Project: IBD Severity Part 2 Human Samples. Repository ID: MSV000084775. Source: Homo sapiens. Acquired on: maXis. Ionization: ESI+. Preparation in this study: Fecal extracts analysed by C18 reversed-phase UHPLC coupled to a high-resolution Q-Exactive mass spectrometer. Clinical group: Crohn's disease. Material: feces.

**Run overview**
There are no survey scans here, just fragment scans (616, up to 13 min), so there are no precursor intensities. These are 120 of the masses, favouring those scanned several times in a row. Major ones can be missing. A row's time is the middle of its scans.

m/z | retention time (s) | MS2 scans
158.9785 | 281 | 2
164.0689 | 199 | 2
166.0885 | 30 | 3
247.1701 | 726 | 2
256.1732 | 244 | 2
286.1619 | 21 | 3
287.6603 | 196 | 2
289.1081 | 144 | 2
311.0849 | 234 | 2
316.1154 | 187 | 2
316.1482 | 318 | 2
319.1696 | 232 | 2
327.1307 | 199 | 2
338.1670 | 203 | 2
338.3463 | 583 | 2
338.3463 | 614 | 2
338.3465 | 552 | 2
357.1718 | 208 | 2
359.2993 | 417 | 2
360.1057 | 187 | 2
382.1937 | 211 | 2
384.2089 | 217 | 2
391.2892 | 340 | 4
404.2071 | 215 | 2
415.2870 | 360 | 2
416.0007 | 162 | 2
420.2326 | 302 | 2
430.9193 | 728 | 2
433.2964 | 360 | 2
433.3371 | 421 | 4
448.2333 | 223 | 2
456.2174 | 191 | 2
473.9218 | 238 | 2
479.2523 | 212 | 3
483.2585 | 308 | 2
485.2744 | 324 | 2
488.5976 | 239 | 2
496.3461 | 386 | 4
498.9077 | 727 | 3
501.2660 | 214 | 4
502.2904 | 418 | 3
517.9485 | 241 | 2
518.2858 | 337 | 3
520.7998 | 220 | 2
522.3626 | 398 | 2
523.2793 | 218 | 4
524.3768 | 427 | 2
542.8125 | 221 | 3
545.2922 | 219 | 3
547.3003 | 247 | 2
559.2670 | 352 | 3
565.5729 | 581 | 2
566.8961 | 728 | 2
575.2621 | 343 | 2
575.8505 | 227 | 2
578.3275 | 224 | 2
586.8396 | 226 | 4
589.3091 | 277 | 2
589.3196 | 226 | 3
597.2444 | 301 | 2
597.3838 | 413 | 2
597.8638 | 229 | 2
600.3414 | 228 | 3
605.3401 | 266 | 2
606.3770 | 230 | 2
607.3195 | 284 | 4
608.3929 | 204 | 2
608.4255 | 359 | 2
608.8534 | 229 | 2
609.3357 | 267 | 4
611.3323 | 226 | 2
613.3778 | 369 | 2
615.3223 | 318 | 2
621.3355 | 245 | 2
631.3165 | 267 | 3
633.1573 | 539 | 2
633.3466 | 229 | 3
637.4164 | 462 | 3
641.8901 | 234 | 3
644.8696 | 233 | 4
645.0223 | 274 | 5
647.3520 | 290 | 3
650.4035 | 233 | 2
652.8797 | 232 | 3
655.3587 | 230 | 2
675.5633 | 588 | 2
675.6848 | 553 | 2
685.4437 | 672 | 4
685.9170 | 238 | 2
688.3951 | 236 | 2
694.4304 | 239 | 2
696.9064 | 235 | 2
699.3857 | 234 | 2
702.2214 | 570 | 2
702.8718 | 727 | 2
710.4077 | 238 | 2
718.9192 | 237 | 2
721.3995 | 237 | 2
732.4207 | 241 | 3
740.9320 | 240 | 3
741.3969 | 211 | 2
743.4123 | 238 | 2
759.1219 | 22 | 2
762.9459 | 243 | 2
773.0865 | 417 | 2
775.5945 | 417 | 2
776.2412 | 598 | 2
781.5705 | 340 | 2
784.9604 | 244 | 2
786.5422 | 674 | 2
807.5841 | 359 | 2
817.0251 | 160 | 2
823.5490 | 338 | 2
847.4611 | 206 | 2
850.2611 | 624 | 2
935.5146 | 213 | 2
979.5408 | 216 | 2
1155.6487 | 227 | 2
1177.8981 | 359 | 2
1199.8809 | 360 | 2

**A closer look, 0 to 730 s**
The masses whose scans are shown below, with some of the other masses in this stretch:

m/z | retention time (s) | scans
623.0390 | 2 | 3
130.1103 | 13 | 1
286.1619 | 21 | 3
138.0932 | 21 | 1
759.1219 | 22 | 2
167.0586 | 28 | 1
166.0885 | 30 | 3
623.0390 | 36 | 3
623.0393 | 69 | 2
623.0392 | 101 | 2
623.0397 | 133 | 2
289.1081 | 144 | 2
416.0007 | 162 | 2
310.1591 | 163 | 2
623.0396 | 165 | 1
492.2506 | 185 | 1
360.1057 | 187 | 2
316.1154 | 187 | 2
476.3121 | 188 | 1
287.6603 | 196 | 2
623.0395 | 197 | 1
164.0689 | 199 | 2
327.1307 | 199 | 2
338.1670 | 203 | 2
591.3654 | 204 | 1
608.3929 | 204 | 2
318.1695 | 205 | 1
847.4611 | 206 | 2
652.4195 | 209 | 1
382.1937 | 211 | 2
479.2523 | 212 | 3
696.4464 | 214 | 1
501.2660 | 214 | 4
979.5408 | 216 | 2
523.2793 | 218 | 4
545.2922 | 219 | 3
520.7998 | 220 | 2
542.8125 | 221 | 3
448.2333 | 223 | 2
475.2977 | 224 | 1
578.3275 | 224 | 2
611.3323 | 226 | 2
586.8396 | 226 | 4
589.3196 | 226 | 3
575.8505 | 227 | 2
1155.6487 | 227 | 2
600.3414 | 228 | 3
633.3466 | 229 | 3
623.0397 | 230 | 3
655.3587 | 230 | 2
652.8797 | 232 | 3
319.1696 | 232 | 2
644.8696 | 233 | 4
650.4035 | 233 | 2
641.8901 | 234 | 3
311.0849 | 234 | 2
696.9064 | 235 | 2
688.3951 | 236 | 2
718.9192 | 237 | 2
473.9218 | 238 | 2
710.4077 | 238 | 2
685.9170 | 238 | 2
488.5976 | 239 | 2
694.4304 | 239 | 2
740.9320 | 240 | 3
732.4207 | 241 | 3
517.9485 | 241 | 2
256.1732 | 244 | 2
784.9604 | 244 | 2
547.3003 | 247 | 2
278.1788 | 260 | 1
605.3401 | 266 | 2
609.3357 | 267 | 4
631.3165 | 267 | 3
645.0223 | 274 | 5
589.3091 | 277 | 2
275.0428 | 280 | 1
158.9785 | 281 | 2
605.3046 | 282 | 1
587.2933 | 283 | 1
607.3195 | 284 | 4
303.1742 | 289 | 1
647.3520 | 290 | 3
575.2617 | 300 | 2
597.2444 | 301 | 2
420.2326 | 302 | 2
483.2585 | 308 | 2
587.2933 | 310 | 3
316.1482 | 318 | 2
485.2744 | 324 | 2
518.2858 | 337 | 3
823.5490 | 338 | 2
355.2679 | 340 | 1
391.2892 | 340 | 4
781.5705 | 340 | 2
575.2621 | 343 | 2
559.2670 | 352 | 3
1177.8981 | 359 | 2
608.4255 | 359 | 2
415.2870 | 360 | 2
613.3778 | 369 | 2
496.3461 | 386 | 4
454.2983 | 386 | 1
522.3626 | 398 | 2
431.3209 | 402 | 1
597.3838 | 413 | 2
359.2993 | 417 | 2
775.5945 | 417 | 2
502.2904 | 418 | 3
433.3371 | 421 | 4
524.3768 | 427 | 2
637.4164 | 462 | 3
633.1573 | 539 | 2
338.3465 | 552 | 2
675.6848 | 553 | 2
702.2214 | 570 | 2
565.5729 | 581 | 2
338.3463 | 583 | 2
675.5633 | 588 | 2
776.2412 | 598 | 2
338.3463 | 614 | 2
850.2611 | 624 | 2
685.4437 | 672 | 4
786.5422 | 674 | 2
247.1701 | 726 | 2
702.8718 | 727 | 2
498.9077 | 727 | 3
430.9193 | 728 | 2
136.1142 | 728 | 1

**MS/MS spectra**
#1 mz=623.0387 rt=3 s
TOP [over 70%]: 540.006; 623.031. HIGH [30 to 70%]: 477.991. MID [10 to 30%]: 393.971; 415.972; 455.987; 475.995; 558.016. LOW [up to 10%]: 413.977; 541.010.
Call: Reads as inorganic or metal-containing ion. A better scan would help confirm this. (p = 0.77)

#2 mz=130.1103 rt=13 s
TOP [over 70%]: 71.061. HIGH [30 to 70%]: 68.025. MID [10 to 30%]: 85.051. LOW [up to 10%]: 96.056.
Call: Ion C4H12N5+, likely [M+H]+ of C4H11N5; structure open. (p = 0.99). Class: Organonitrogen compounds.
Peak formulas, by exact mass: m/z 71.061 C3H7N2+ (CH5N3 lost)

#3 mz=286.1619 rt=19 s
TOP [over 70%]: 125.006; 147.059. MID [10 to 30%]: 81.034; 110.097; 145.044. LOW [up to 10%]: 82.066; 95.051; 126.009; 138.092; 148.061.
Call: Ion C13H24N3O2S+, likely [M+H]+ of C13H23N3O2S; structure open. (p = 0.96).
Ranked candidates for C13H23N3O2S [M+H]+: CNC(C=O)NCCSCc1ccc(CN(C)C)o1, p=0.08 | CN(C)Cc1ccc(CSCCNC(=O)N(C)C)o1 (in silico), p=0.06 | not listed, p=0.86
Peak formulas, by exact mass: m/z 147.059 C5H11N2OS+ (C8H13NO lost) | m/z 145.044 C5H9N2OS+ (C8H15NO lost) | m/z 138.092 C8H12NO+ (C5H12N2OS lost) | m/z 125.006 C6H5OS+ (C7H19N3O lost) | m/z 110.097 C7H12N+ (C6H12N2O2S lost) | m/z 82.066 C5H8N+ | m/z 81.034 C5H5O+

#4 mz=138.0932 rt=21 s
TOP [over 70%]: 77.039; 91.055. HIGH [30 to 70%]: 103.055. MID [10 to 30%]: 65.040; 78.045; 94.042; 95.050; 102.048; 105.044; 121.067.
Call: Composition C8H12NO+; not identified further. (p = 1.00).
Peak formulas, by exact mass: m/z 103.055 C8H7+ (H2O + NH3 lost) | m/z 95.050 C6H7O+ (C2H5N lost) | m/z 91.055 C7H7+ (CH5NO lost) | m/z 77.039 C6H5+ (C2H7NO lost) | m/z 65.040 C5H5+ (C3H7NO lost)

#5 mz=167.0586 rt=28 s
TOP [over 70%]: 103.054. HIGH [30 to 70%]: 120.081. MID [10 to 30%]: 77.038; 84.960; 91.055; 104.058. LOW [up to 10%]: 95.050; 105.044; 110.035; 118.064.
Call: Composition C6H7N4O2+; not identified further. Some main peaks are unassigned, so the spectrum may be mixed.

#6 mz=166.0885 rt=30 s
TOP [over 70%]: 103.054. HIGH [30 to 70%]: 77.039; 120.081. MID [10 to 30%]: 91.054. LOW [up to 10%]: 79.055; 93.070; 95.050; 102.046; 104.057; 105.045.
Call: [M+H]+ of C9H11NO2; best candidate, uncertain: Phenylalanine, NC(Cc1ccccc1)C(=O)O. (p = 0.67).
Ranked candidates for C9H11NO2 [M+H]+: Phenylalanine, NC(Cc1ccccc1)C(=O)O, p=0.67 | not listed, p=0.33
Peak formulas, by exact mass: m/z 120.081 C8H10N+ (CH2O2 lost) | m/z 103.054 C8H7+ (CH5NO2 lost) | m/z 95.050 C6H7O+ (C3H5NO lost) | m/z 91.054 C7H7+ (C2H5NO2 lost) | m/z 79.055 C6H7+ (C3H5NO2 lost) | m/z 77.039 C6H5+ (C3H7NO2 lost)

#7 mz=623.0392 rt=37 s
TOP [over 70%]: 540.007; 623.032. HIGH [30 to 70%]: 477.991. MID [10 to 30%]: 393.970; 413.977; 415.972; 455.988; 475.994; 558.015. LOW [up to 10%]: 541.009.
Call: Reads as inorganic or metal-containing ion. A better scan would help confirm this. (p = 0.76)

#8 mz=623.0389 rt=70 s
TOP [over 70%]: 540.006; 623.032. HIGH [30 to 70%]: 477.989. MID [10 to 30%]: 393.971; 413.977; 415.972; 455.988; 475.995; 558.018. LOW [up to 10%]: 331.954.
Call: Reads as inorganic or metal-containing ion. A better scan would help confirm this. (p = 0.76)

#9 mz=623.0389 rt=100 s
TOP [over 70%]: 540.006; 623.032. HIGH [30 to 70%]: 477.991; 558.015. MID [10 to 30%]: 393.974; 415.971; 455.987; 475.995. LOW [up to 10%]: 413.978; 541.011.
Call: Reads as inorganic or metal-containing ion. A better scan would help confirm this. (p = 0.76)

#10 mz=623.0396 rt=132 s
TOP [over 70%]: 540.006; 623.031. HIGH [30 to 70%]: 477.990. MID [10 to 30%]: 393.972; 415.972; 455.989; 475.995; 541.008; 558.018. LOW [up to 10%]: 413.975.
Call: Reads as inorganic or metal-containing ion. A better scan would help confirm this. (p = 0.75)

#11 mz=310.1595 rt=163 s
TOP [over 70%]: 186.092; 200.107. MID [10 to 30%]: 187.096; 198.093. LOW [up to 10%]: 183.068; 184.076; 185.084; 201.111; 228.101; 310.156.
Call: Ion C18H20N3O2+, likely [M+H]+ of C18H19N3O2; structure open. (p = 0.91). Class: Indoles and derivatives.
Ranked candidates for C18H19N3O2 [M+H]+: Cc1nccn1CC1CCc2c(c3cccc(O)c3n2C)C1=O, p=0.27 | Cc1nccn1CC1CCc2c(c3ccc(O)cc3n2C)C1=O, p=0.13 | Cc1nccn1CC1CCc2c(c3cc(O)ccc3n2C)C1=O, p=0.10 | not listed, p=0.50
Peak formulas, by exact mass: m/z 310.156 precursor | m/z 228.101 C14H14NO2+ (C4H6N2 lost) | m/z 200.107 C13H14NO+ (C5H6N2O lost) | m/z 186.092 C12H12NO+ (C6H8N2O lost) | m/z 184.076 C12H10NO+ (C6H10N2O lost)

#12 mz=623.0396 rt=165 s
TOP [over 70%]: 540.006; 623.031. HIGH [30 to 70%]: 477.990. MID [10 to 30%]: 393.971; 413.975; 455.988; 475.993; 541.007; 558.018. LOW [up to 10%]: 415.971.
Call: Reads as inorganic or metal-containing ion. A better scan would help confirm this. (p = 0.76)

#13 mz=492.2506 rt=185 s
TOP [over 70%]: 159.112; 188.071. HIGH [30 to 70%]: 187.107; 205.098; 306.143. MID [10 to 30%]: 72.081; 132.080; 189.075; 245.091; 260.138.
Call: Ion C23H34N5O7+, likely [M+H]+ of C23H33N5O7; structure open. (p = 0.96).
Ranked candidates for C23H33N5O7 [M+H]+: CC(C)C(NC(=O)C(N)CO)C(=O)NC(C(=O)NC(Cc1c[nH]c2ccccc12)C(=O)O)C(C)O (in silico), p=0.21 | not listed, p=0.79
Peak formulas, by exact mass: m/z 306.143 C15H20N3O4+ (C8H14N2O3 lost) | m/z 260.138 C14H18N3O2+ | m/z 245.091 C13H13N2O3+ | m/z 188.071 C11H10NO2+ | m/z 187.107 C8H15N2O3+ | m/z 159.112 C7H15N2O2+ | m/z 132.080 C9H10N+ | m/z 72.081 C4H10N+

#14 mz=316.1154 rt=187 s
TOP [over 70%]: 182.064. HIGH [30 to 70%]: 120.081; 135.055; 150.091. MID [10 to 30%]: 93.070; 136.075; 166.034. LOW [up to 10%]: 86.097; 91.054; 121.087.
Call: [M+H]+ of C16H17N3O2S, probably 5-O-Desmethyl Omeprazole Sulfide, COc1c(C)cnc(CSc2nc3ccc(O)cc3[nH]2)c1C. (p = 0.72). Class: Benzimidazoles.
Ranked candidates for C16H17N3O2S [M+H]+: 5-O-Desmethyl Omeprazole Sulfide, COc1c(C)cnc(CSc2nc3ccc(O)cc3[nH]2)c1C, p=0.72 | not listed, p=0.28
Peak formulas, by exact mass: m/z 182.064 C9H12NOS+ (C7H6N2O lost) | m/z 150.091 C9H12NO+ (C7H6N2OS lost) | m/z 136.075 C8H10NO+ (C8H8N2OS lost) | m/z 135.055 C7H7N2O+ (C9H11NOS lost) | m/z 120.081 C8H10N+ (C8H8N2O2S lost) | m/z 93.070 C7H9+ | m/z 91.054 C7H7+ | m/z 86.097 C5H12N+

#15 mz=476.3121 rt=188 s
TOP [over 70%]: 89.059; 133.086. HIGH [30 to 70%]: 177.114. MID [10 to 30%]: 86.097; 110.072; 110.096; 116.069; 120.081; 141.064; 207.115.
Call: Ion formula probably C20H46NO11+. A better scan would help confirm this. (p = 0.79).
Peak formulas, by exact mass: m/z 207.115 C16H15+ | m/z 133.086 C6H13O3+ | m/z 89.059 C4H9O2+

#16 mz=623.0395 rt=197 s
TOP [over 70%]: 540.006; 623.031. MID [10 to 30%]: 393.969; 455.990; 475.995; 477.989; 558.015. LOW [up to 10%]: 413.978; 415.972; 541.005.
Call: Reads as inorganic or metal-containing ion. A better scan would help confirm this. (p = 0.76)

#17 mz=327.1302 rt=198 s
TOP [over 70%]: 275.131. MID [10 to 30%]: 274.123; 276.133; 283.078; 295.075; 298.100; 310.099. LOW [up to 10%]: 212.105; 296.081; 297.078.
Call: Ion C19H20ClN2O+, likely [M+H]+ of C19H19ClN2O; structure open.

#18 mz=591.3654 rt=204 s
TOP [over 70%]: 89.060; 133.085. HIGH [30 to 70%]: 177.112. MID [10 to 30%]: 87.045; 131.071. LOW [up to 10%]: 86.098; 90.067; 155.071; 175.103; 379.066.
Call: [M+H]+ of C26H54O14: HO-PEG13-OH, OCCOCCOCCOCCOCCOCCOCCOCCOCCOCCOCCOCCOCCO. (p = 0.92).
Ranked candidates for C26H54O14 [M+H]+: HO-PEG13-OH, OCCOCCOCCOCCOCCOCCOCCOCCOCCOCCOCCOCCOCCO, p=0.92 | not listed, p=0.08
Peak formulas, by exact mass: m/z 177.112 C8H17O4+ | m/z 155.071 C8H11O3+ | m/z 133.085 C6H13O3+ | m/z 131.071 C6H11O3+ | m/z 89.060 C4H9O2+ | m/z 87.045 C4H7O2+

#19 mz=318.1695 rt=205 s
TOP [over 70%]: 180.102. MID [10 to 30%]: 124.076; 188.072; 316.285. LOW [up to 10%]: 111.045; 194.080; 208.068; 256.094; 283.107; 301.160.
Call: Ion formula probably C18H24NO4+. (p = 0.56).
Peak formulas, by exact mass: m/z 256.094 C15H14NO3+ | m/z 194.080 C10H12NO3+ (C8H12O lost) | m/z 188.072 C11H10NO2+ (C7H14O2 lost) | m/z 180.102 C10H14NO2+ (C8H10O2 lost) | m/z 124.076 C7H10NO+ (C11H14O3 lost) | m/z 111.045 C6H7O2+

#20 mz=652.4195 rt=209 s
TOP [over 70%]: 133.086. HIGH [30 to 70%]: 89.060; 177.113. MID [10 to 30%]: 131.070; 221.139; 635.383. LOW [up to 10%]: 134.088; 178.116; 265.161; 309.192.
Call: [M+NH4]+ of C28H58O15, probably HO-PEG14-OH, OCCOCCOCCOCCOCCOCCOCCOCCOCCOCCOCCOCCOCCOCCO. (p = 0.84). Class: Organooxygen compounds.
Ranked candidates for C28H58O15 [M+NH4]+: HO-PEG14-OH, OCCOCCOCCOCCOCCOCCOCCOCCOCCOCCOCCOCCOCCOCCO, p=0.84 | not listed, p=0.16
Peak formulas, by exact mass: m/z 635.383 C28H59O15+ (NH3 lost) | m/z 265.161 C12H25O6+ | m/z 221.139 C10H21O5+ | m/z 177.113 C8H17O4+ | m/z 133.086 C6H13O3+ | m/z 131.070 C6H11O3+ | m/z 89.060 C4H9O2+

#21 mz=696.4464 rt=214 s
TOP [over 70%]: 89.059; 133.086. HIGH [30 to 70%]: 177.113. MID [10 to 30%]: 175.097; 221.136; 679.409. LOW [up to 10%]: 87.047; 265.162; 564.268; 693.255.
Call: [M+NH4]+ of C30H62O16; best candidate, uncertain: HO-PEG15-OH, OCCOCCOCCOCCOCCOCCOCCOCCOCCOCCOCCOCCOCCOCCOCCO. (p = 0.61). Class: Organooxygen compounds.
Ranked candidates for C30H62O16 [M+NH4]+: HO-PEG15-OH, OCCOCCOCCOCCOCCOCCOCCOCCOCCOCCOCCOCCOCCOCCOCCO, p=0.61 | not listed, p=0.39
Peak formulas, by exact mass: m/z 679.409 C30H63O16+ (NH3 lost) | m/z 265.162 C12H25O6+ | m/z 221.136 C10H21O5+ | m/z 177.113 C8H17O4+ | m/z 175.097 C8H15O4+ | m/z 133.086 C6H13O3+ | m/z 89.059 C4H9O2+

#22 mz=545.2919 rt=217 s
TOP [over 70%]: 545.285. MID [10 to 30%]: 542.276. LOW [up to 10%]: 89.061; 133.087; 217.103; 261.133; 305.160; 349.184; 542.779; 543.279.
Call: Ion formula probably C38H38N2Na+. This ion alone may not settle the call.

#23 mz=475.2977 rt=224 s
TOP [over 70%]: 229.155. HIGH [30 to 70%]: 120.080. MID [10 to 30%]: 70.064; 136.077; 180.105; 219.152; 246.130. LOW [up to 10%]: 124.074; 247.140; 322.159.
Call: Ion formula probably C25H39N4O5+. A better scan would help confirm this. (p = 0.68).
Ranked candidates for C25H38N4O5 [M+H]+: CCC(C)C(NC(=O)C1CCCN1C(=O)C(Cc1ccccc1)NC(=O)C(N)C(C)C)C(=O)O (in silico), p=0.05 | CC(C)CC(NC(=O)C1CCCN1C(=O)C(Cc1ccccc1)NC(=O)C(N)C(C)C)C(=O)O (in silico), p=0.05 | not listed, p=0.90
Peak formulas, by exact mass: m/z 247.140 C9H19N4O4+ | m/z 246.130 C11H20NO5+ | m/z 120.080 C8H10N+ | m/z 70.064 C4H8N+

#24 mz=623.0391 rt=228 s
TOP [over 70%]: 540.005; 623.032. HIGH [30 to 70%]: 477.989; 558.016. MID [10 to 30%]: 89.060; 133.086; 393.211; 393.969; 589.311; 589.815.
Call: Reads as inorganic or metal-containing ion. A better scan would help confirm this. (p = 0.78)

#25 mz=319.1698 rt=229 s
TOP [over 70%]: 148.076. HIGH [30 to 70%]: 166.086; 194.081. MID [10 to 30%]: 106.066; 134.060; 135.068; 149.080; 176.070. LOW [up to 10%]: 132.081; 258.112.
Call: Ion C17H23N2O4+, likely [M+H]+ of C17H22N2O4; structure open. (p = 0.86).
Peak formulas, by exact mass: m/z 258.112 C15H16NO3+ (C2H7NO lost) | m/z 194.081 C10H12NO3+ (C7H11NO lost) | m/z 176.070 C10H10NO2+ (C7H13NO2 lost) | m/z 166.086 C9H12NO2+ (C8H11NO2 lost) | m/z 148.076 C9H10NO+ (C8H13NO3 lost) | m/z 134.060 C8H8NO+ (C9H15NO3 lost) | m/z 132.081 C9H10N+ (C8H13NO4 lost) | m/z 106.066 C7H8N+

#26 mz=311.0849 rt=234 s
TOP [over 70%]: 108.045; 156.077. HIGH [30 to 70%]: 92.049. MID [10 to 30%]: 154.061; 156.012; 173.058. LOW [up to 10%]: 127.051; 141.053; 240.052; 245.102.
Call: [M+H]+ of C12H14N4O4S; best candidate, uncertain: Sulfadimethoxine, COc1cc(NS(=O)(=O)c2ccc(N)cc2)nc(OC)n1. A better scan would help confirm this. (p = 0.51).
Ranked candidates for C12H14N4O4S [M+H]+: Sulfadimethoxine, COc1cc(NS(=O)(=O)c2ccc(N)cc2)nc(OC)n1, p=0.51 | Sulfadoxine, COc1ncnc(NS(=O)(=O)c2ccc(N)cc2)c1OC, p=0.05 | sulphamoprine, COc1cc(OC)nc(NS(=O)(=O)c2ccc(N)cc2)n1, p=0.04 | not listed, p=0.40
Peak formulas, by exact mass: m/z 245.102 C12H13N4O2+ (H2O2S lost) | m/z 156.077 C6H10N3O2+ (C6H5NO2S lost) | m/z 156.012 C6H6NO2S+ (C6H9N3O2 lost) | m/z 154.061 C6H8N3O2+ (C6H7NO2S lost) | m/z 141.053 C7H9O3+ (C5H6N4OS lost) | m/z 127.051 C5H7N2O2+ (C7H8N2O2S lost) | m/z 108.045 C6H6NO+ | m/z 92.049 C6H6N+

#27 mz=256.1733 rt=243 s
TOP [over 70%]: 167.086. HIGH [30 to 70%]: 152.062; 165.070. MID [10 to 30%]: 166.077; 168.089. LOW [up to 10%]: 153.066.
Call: Composition C17H22NO+; not identified further. (p = 1.00).
Peak formulas, by exact mass: m/z 167.086 C13H11+ (C4H11NO lost)

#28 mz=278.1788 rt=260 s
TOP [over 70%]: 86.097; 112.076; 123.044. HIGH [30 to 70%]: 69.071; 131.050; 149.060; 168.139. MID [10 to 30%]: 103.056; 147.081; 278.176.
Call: Ion C16H24NO3+, likely [M+H]+ of C16H23NO3; structure open. (p = 0.79).
Peak formulas, by exact mass: m/z 278.176 precursor | m/z 168.139 C10H18NO+ (C6H6O2 lost) | m/z 149.060 C9H9O2+ (C7H15NO lost) | m/z 147.081 C10H11O+ (C6H13NO2 lost) | m/z 131.050 C9H7O+ (C7H17NO2 lost) | m/z 123.044 C7H7O2+ (C9H17NO lost) | m/z 112.076 C6H10NO+ (C10H14O2 lost) | m/z 86.097 C5H12N+ (C11H12O3 lost) | m/z 69.071 C5H9+

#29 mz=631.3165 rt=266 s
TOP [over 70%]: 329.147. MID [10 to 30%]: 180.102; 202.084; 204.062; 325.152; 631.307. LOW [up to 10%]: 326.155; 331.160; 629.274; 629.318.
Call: Ion C33H44N4NaO7+, likely [M+Na]+ of C33H44N4O7; structure open. (p = 0.80). Class: Tetrapyrroles and derivatives. This ion alone may not settle the call.
Peak formulas, by exact mass: m/z 631.307 precursor | m/z 180.102 C10H14NO2+

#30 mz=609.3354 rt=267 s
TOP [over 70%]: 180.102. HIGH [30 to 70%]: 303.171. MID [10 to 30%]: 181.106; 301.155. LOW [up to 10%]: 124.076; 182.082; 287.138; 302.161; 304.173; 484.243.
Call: Comes out with scan 29, and together they fit one molecule, C33H44N4O7, as [M+Na]+ there and [M+H]+ here. That would make the ion C33H45N4O7+.
Peak formulas, by exact mass: m/z 287.138 C16H19N2O3+ | m/z 180.102 C10H14NO2+ | m/z 124.076 C7H10NO+

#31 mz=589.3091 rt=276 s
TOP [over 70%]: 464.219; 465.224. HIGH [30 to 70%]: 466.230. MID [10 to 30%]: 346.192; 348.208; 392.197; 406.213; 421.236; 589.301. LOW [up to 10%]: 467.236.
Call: Ion C33H41N4O6+, likely [M+H]+ of C33H40N4O6; structure open. (p = 0.72). Class: Tetrapyrroles and derivatives. A better scan would help confirm this.
Ranked candidates for C33H40N4O6 [M+H]+: CCC1=C(C)C(C=c2[nH]c(=Cc3[nH]c(CC4NC(=O)C(C)=C4CC)c(C)c3CCC(=O)O)c(CCC(=O)O)c2C)=NC1=O, p=0.34 | not listed, p=0.66
Peak formulas, by exact mass: m/z 589.301 precursor | m/z 465.224 C28H33O6+ (C5H8N4 lost)

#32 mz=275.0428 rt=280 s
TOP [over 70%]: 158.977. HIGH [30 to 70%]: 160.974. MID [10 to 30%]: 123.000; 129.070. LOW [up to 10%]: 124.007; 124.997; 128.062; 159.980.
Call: Ion formula probably C16H13Cl2+. (p = 0.65).
Peak formulas, by exact mass: m/z 158.977 C7H5Cl2+ (C9H8 lost) | m/z 129.070 C10H9+ (C6H4Cl2 lost) | m/z 123.000 C7H4Cl+ (C9H9Cl lost)

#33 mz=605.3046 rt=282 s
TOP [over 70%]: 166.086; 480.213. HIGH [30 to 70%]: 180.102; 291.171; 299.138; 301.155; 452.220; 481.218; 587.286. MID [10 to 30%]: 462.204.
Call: Ion C33H41N4O7+, likely [M+H]+ of C33H40N4O7; structure open. (p = 0.95). Class: Tetrapyrroles and derivatives.
Peak formulas, by exact mass: m/z 587.286 C33H39N4O6+ (H2O lost) | m/z 481.218 C28H33O7+ (C5H8N4 lost) | m/z 180.102 C10H14NO2+ | m/z 166.086 C9H12NO2+

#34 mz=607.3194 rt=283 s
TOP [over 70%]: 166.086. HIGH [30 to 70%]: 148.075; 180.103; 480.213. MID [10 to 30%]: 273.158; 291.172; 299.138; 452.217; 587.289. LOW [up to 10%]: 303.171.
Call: Ion formula probably C33H43N4O7+. (p = 0.88). Class: Tetrapyrroles and derivatives.
Peak formulas, by exact mass: m/z 273.158 C16H21N2O2+ | m/z 180.103 C10H14NO2+ | m/z 166.086 C9H12NO2+ | m/z 148.075 C9H10NO+

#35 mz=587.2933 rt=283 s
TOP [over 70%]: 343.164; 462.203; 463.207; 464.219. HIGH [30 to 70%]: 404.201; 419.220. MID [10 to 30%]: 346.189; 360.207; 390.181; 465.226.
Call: Ion formula probably C33H39N4O6+. (p = 0.74). Class: Tetrapyrroles and derivatives.
Ranked candidates for C33H38N4O6 [M+H]+: C=CC1=C(C)C(=O)NC1=CC1=NC(=Cc2[nH]c(CC3NC(=O)C(CC)=C3C)c(C)c2CCC(=O)O)C(CCC(=O)O)=C1C (in silico), p=0.10 | not listed, p=0.90
Peak formulas, by exact mass: m/z 463.207 C28H31O6+ (C5H8N4 lost) | m/z 346.189 C22H24N3O+

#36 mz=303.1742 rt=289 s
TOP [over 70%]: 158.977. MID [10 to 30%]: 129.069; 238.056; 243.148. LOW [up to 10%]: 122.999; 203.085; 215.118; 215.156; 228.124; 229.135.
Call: Ion formula probably C17H23N2O3+. A better scan would help confirm this. Some main peaks are unassigned, so the spectrum may be mixed.

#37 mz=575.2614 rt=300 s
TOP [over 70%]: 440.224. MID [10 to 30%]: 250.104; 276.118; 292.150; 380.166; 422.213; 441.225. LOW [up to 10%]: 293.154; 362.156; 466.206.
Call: para-Hydroxyatorvastatin, CC(C)c1c(C(=O)Nc2ccc(O)cc2)c(-c2ccccc2)c(-c2ccc(F)cc2)n1CCC(O)CC(O)CC(=O)O or a close isomer (C33H35FN2O6, [M+H]+). (p = 0.98). Class: Pyrroles.
Ranked candidates for C33H35FN2O6 [M+H]+: para-Hydroxyatorvastatin, CC(C)c1c(C(=O)Nc2ccc(O)cc2)c(-c2ccccc2)c(-c2ccc(F)cc2)n1CCC(O)CC(O)CC(=O)O, p=0.42 | ortho-Hydroxyatorvastatin, CC(C)c1c(C(=O)Nc2ccccc2O)c(-c2ccccc2)c(-c2ccc(F)cc2)n1CCC(O)CC(O)CC(=O)O, p=0.12 | not listed, p=0.46
Peak formulas, by exact mass: m/z 276.118 C19H15FN+

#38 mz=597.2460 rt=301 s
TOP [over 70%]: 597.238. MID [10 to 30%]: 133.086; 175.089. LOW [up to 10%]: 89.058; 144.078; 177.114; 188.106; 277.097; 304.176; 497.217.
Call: Comes out with scan 37, and the two masses fit one molecule, C33H35FN2O6, as [M+H]+ there and [M+Na]+ here. [M+Na]+ of C33H35FN2O6, probably para-Hydroxyatorvastatin, CC(C)c1c(C(=O)Nc2ccc(O)cc2)c(-c2ccccc2)c(-c2ccc(F)cc2)n1CCC(O)CC(O)CC(=O)O. (p = 0.76) Class: Pyrroles. This ion alone may not settle the call.

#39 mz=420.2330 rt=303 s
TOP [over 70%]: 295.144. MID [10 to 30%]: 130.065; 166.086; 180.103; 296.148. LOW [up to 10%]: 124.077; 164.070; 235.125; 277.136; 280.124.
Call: Ion formula probably C25H30N3O3+. (p = 0.61).
Peak formulas, by exact mass: m/z 166.086 C9H12NO2+ | m/z 164.070 C9H10NO2+ | m/z 130.065 C9H8N+

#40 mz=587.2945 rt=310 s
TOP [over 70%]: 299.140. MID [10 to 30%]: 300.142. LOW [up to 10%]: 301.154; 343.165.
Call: Ion formula probably C33H39N4O6+. (p = 0.73).
Ranked candidates for C33H38N4O6 [M+H]+: C=CC1=C(C)C(=O)NC1=Cc1[nH]c(Cc2[nH]c(CC3=NC(=O)C(CC)=C3C)c(C)c2CCC(=O)O)c(CCC(=O)O)c1C, p=0.24 | not listed, p=0.76

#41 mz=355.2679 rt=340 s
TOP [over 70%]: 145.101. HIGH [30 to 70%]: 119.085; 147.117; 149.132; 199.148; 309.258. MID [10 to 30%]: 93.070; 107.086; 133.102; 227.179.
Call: Composition C24H35O2+; not identified further. May be an in-source fragment. (p = 0.95).
Peak formulas, by exact mass: m/z 309.258 C23H33+ (CH2O2 lost) | m/z 227.179 C17H23+ (C7H12O2 lost) | m/z 199.148 C15H19+ (C9H16O2 lost) | m/z 149.132 C11H17+ | m/z 147.117 C11H15+ | m/z 145.101 C11H13+ | m/z 133.102 C10H13+ | m/z 119.085 C9H11+ | m/z 107.086 C8H11+ | m/z 93.070 C7H9+

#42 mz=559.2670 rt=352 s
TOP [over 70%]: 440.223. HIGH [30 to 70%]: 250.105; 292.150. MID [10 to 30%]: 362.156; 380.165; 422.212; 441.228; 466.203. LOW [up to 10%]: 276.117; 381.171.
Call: Ion C33H36FN2O5+, likely [M+H]+ of C33H35FN2O5; structure open. (p = 0.99). Class: Pyrroles.
Peak formulas, by exact mass: m/z 362.156 C23H21FNO2+ (C10H15NO3 lost) | m/z 276.117 C19H15FN+

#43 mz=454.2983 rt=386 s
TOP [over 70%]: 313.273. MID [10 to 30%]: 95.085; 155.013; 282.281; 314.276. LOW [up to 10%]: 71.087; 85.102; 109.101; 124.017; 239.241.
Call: Composition C21H45NO7P+; not identified further. (p = 1.00). Class: Glycerophospholipids.
Peak formulas, by exact mass: m/z 313.273 C19H37O3+ (C2H8NO4P lost) | m/z 109.101 C8H13+ | m/z 95.085 C7H11+ | m/z 85.102 C6H13+

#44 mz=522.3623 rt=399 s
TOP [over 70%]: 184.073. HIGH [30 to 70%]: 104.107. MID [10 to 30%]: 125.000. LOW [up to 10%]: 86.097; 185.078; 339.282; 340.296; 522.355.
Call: Composition C26H53NO7P+; not identified further. (p = 1.00). Class: Glycerophospholipids.
Peak formulas, by exact mass: m/z 522.355 precursor | m/z 125.000 C2H6O4P+ | m/z 104.107 C5H14NO+ | m/z 86.097 C5H12N+

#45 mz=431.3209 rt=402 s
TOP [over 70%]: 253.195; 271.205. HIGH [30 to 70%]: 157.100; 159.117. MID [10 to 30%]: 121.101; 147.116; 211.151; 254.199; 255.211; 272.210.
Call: Ion C27H43O4+, likely [M+H]+ of C27H42O4; structure open. (p = 0.95). Class: Steroids and steroid derivatives.
Peak formulas, by exact mass: m/z 271.205 C19H27O+ (C8H16O3 lost) | m/z 255.211 C19H27+ (C8H16O4 lost) | m/z 253.195 C19H25+ (C8H18O4 lost) | m/z 159.117 C12H15+ | m/z 157.100 C12H13+ | m/z 147.116 C11H15+ | m/z 121.101 C9H13+

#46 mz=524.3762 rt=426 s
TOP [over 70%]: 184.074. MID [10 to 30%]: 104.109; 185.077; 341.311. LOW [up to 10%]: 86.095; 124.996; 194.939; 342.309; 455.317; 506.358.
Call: Composition C26H55NO7P+; not identified further. (p = 1.00).
Peak formulas, by exact mass: m/z 506.358 C26H53NO6P+ (H2O lost) | m/z 86.095 C5H12N+

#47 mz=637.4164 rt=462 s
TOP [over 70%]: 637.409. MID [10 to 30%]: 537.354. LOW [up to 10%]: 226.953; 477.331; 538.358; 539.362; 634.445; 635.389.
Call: Ion C37H58NaO7+, likely [M+Na]+ of C37H58O7; structure open. (p = 0.97).
Ranked candidates for C37H58O7 [M+Na]+: CC=C(C)C(=O)OC1CC(C)(C)CC2C3=CCC4C5(C)CCC(O)C(C)(C)C5CCC4(C)C3(C)C(O)C(O)C12COC(C)=O, p=0.11 | CC=C(C)C(=O)OC1C(O)C2(COC(C)=O)C(O)CC3(C)C(=CCC4C5(C)CCC(O)C(C)(C)C5CCC43C)C2CC1(C)C, p=0.06 | CC=C(C)C(=O)OC1CC(C)(C)CC2C3=CCC4C5(C)CCC(O)C(C)(C)C5CCC4(C)C3(C)C(O)C(OC(C)=O)C12CO, p=0.05 | CC=C(C)C(=O)OC1CC(C)(C)CC2C3=CCC4C5(C)CCC(O)C(C)(C)C5CCC4(C)C3(C)C(OC(C)=O)C(O)C12CO, p=0.05 | not listed, p=0.73

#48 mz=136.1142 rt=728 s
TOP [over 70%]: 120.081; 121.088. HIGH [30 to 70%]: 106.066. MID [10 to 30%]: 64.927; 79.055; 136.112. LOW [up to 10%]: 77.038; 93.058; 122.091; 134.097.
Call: Composition C9H14N+; not identified further. (p = 1.00).
Peak formulas, by exact mass: m/z 136.112 precursor | m/z 120.081 C8H10N+ (CH4 lost) | m/z 106.066 C7H8N+ (C2H6 lost) | m/z 79.055 C6H7+ (C3H7N lost) | m/z 77.038 C6H5+ (C3H9N lost)

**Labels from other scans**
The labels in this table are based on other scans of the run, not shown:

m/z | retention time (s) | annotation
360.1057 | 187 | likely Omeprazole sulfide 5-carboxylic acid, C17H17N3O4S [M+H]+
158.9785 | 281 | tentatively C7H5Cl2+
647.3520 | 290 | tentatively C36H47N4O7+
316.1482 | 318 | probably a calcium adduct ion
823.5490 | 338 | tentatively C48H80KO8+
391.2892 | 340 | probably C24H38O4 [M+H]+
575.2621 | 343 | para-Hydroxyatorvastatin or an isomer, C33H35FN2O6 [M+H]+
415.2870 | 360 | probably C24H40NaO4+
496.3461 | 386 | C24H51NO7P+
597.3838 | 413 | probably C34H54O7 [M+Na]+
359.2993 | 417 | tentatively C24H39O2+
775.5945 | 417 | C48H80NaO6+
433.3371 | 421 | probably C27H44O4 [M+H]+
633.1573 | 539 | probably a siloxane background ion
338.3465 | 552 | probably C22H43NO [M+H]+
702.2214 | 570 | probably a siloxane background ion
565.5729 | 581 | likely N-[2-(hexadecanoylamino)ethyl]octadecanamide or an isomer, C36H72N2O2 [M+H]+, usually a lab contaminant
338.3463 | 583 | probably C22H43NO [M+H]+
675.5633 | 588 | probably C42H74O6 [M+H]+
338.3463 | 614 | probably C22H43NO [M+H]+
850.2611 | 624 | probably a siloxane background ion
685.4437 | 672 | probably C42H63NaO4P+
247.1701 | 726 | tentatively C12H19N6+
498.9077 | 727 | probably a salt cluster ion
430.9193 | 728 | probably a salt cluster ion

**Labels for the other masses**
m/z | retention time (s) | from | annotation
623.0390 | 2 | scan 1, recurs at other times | probably an inorganic or metal-containing ion (perhaps background, or a peak's tail)
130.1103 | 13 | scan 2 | probably C4H11N5 [M+H]+
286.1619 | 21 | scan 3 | probably C13H23N3O2S [M+H]+
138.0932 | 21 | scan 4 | C8H12NO+
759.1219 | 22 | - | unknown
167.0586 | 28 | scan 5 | probably C6H7N4O2+ (the spectrum may be mixed)
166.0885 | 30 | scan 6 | tentatively Phenylalanine, C9H11NO2 [M+H]+
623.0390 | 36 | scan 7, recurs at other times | probably an inorganic or metal-containing ion (perhaps background, or a peak's tail)
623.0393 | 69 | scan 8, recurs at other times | probably an inorganic or metal-containing ion (perhaps background, or a peak's tail)
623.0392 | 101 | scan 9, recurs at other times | probably an inorganic or metal-containing ion (perhaps background, or a peak's tail)
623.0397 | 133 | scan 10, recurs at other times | probably an inorganic or metal-containing ion (perhaps background, or a peak's tail)
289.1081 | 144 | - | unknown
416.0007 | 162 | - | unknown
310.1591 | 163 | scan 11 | probably C18H19N3O2 [M+H]+
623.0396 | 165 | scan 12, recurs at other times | probably an inorganic or metal-containing ion (perhaps background, or a peak's tail)
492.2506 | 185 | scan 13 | probably C23H33N5O7 [M+H]+
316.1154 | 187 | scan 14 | likely 5-O-Desmethyl Omeprazole Sulfide, C16H17N3O2S [M+H]+
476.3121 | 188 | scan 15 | tentatively C20H46NO11+
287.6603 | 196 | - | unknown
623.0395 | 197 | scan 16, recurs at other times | probably an inorganic or metal-containing ion (perhaps background, or a peak's tail)
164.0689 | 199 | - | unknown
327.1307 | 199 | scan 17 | probably C19H19ClN2O [M+H]+
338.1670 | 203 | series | likely a PEG-type polymer or detergent, in a series with steps of C2H4O
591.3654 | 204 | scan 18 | HO-PEG13-OH, C26H54O14 [M+H]+, usually a lab contaminant
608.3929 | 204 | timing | probably [M+NH4]+ of the molecule that gives 591.3654 (HO-PEG13-OH), usually a lab contaminant
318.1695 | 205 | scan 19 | tentatively C18H24NO4+, in a PEG-type series, so probably a contaminant
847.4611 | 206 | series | likely a PEG-type polymer or detergent, in a series with steps of C2H4O
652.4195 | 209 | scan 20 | likely HO-PEG14-OH, C28H58O15 [M+NH4]+, usually a lab contaminant
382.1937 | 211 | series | likely a PEG-type polymer or detergent, in a series with steps of C2H4O
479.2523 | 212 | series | likely a PEG-type polymer or detergent, in a series with steps of C2H4O
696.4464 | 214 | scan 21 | tentatively HO-PEG15-OH, C30H62O16 [M+NH4]+, usually a lab contaminant
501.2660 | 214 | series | likely a PEG-type polymer or detergent, in a series with steps of C2H4O
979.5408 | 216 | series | likely a PEG-type polymer or detergent, in a series with steps of C2H4O
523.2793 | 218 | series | likely a PEG-type polymer or detergent, in a series with steps of C2H4O
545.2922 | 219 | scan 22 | tentatively C38H38N2Na+
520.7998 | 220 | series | likely a PEG-type polymer or detergent, in a series with steps of C2H4O
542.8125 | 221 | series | likely a PEG-type polymer or detergent, in a series with steps of C2H4O
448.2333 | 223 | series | likely a PEG-type polymer or detergent, in a series with steps of C2H4O
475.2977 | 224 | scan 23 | tentatively C25H39N4O5+
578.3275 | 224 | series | likely a PEG-type polymer or detergent, in a series with steps of C2H4O
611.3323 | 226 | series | likely a PEG-type polymer or detergent, in a series with steps of C2H4O
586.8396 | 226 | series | likely a PEG-type polymer or detergent, in a series with steps of C2H4O
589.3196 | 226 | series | likely a PEG-type polymer or detergent, in a series with steps of C2H4O
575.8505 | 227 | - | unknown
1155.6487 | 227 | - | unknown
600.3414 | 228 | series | likely a PEG-type polymer or detergent, in a series with steps of C2H4O
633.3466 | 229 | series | likely a PEG-type polymer or detergent, in a series with steps of C2H4O
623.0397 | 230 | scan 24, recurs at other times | probably an inorganic or metal-containing ion (perhaps background, or a peak's tail)
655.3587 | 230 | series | likely a PEG-type polymer or detergent, in a series with steps of C2H4O
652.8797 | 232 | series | likely a PEG-type polymer or detergent, in a series with steps of C2H4O
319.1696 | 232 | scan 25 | probably C17H22N2O4 [M+H]+
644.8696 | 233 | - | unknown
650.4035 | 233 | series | likely a PEG-type polymer or detergent, in a series with steps of C2H4O
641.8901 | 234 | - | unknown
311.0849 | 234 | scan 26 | tentatively Sulfadimethoxine, C12H14N4O4S [M+H]+, often an added standard
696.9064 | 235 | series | likely a PEG-type polymer or detergent, in a series with steps of C2H4O
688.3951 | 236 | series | likely a PEG-type polymer or detergent, in a series with steps of C2H4O
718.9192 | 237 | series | likely a PEG-type polymer or detergent, in a series with steps of C2H4O
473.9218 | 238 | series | likely a PEG-type polymer or detergent, in a series with steps of C2H4O
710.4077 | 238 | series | likely a PEG-type polymer or detergent, in a series with steps of C2H4O
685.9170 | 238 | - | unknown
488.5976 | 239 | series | likely a PEG-type polymer or detergent, in a series with steps of C2H4O
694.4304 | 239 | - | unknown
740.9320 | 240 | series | likely a PEG-type polymer or detergent, in a series with steps of C2H4O
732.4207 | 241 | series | likely a PEG-type polymer or detergent, in a series with steps of C2H4O
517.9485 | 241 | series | likely a PEG-type polymer or detergent, in a series with steps of C2H4O
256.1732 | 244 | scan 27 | C17H22NO+
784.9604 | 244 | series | likely a PEG-type polymer or detergent, in a series with steps of C2H4O
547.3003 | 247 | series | likely a PEG-type polymer or detergent, in a series with steps of C2H4O
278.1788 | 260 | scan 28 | probably C16H23NO3 [M+H]+
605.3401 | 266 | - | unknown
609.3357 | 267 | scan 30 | probably C33H44N4O7 [M+H]+
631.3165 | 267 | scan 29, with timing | probably [M+Na]+ of the molecule that gives 609.3357 (C33H44N4O7)
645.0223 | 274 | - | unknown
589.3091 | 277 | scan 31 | probably C33H40N4O6 [M+H]+
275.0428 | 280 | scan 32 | tentatively C16H13Cl2+
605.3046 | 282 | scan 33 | probably C33H40N4O7 [M+H]+
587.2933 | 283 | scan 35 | tentatively C33H39N4O6+
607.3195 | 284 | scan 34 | tentatively C33H43N4O7+
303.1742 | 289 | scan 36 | tentatively C17H23N2O3+ (the spectrum may be mixed)
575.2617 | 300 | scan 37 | para-Hydroxyatorvastatin or an isomer, C33H35FN2O6 [M+H]+
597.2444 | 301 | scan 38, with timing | probably [M+Na]+ of the molecule that gives 575.2617 (para-Hydroxyatorvastatin or an isomer)
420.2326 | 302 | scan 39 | tentatively C25H30N3O3+
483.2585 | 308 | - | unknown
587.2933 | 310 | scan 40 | tentatively C33H39N4O6+
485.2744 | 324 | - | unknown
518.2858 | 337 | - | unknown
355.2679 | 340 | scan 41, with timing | probably [M+H-2H2O]+ of the molecule that gives 391.2892 (C24H38O4)
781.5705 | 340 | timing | probably [2M+H]+ of the molecule that gives 391.2892 (C24H38O4)
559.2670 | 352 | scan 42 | probably C33H35FN2O5 [M+H]+
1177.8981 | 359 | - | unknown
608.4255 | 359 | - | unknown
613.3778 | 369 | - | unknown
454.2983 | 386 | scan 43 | C21H45NO7P+
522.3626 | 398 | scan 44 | C26H53NO7P+
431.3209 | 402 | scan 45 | probably C27H42O4 [M+H]+
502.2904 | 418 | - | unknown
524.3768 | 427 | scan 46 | C26H55NO7P+
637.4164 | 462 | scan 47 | probably C37H58O7 [M+Na]+
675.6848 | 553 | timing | probably [2M+H]+ of the molecule that gives 338.3465 (C22H43NO)
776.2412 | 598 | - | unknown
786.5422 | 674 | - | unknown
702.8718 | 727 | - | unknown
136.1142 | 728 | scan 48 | C9H14N+

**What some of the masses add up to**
- At 204 s, 2 masses probably come from one molecule, HO-PEG13-OH (C26H54O14), usually a lab contaminant: 591.3654 [M+H]+ and 608.3929 [M+NH4]+.
- At 267 s, 2 masses probably come from one molecule, C33H44N4O7: 609.3357 [M+H]+ and 631.3165 [M+Na]+.
- At 300 s, 2 masses probably come from one molecule, para-Hydroxyatorvastatin or an isomer (C33H35FN2O6): 575.2617 [M+H]+ and 597.2444 [M+Na]+.
- At 340 s, 3 masses probably come from one molecule, C24H38O4: 391.2892 [M+H]+, 355.2679 [M+H-2H2O]+ and 781.5705 [2M+H]+.
- At 552 s, 2 masses probably come from one molecule, C22H43NO: 338.3465 [M+H]+ and 675.6848 [2M+H]+.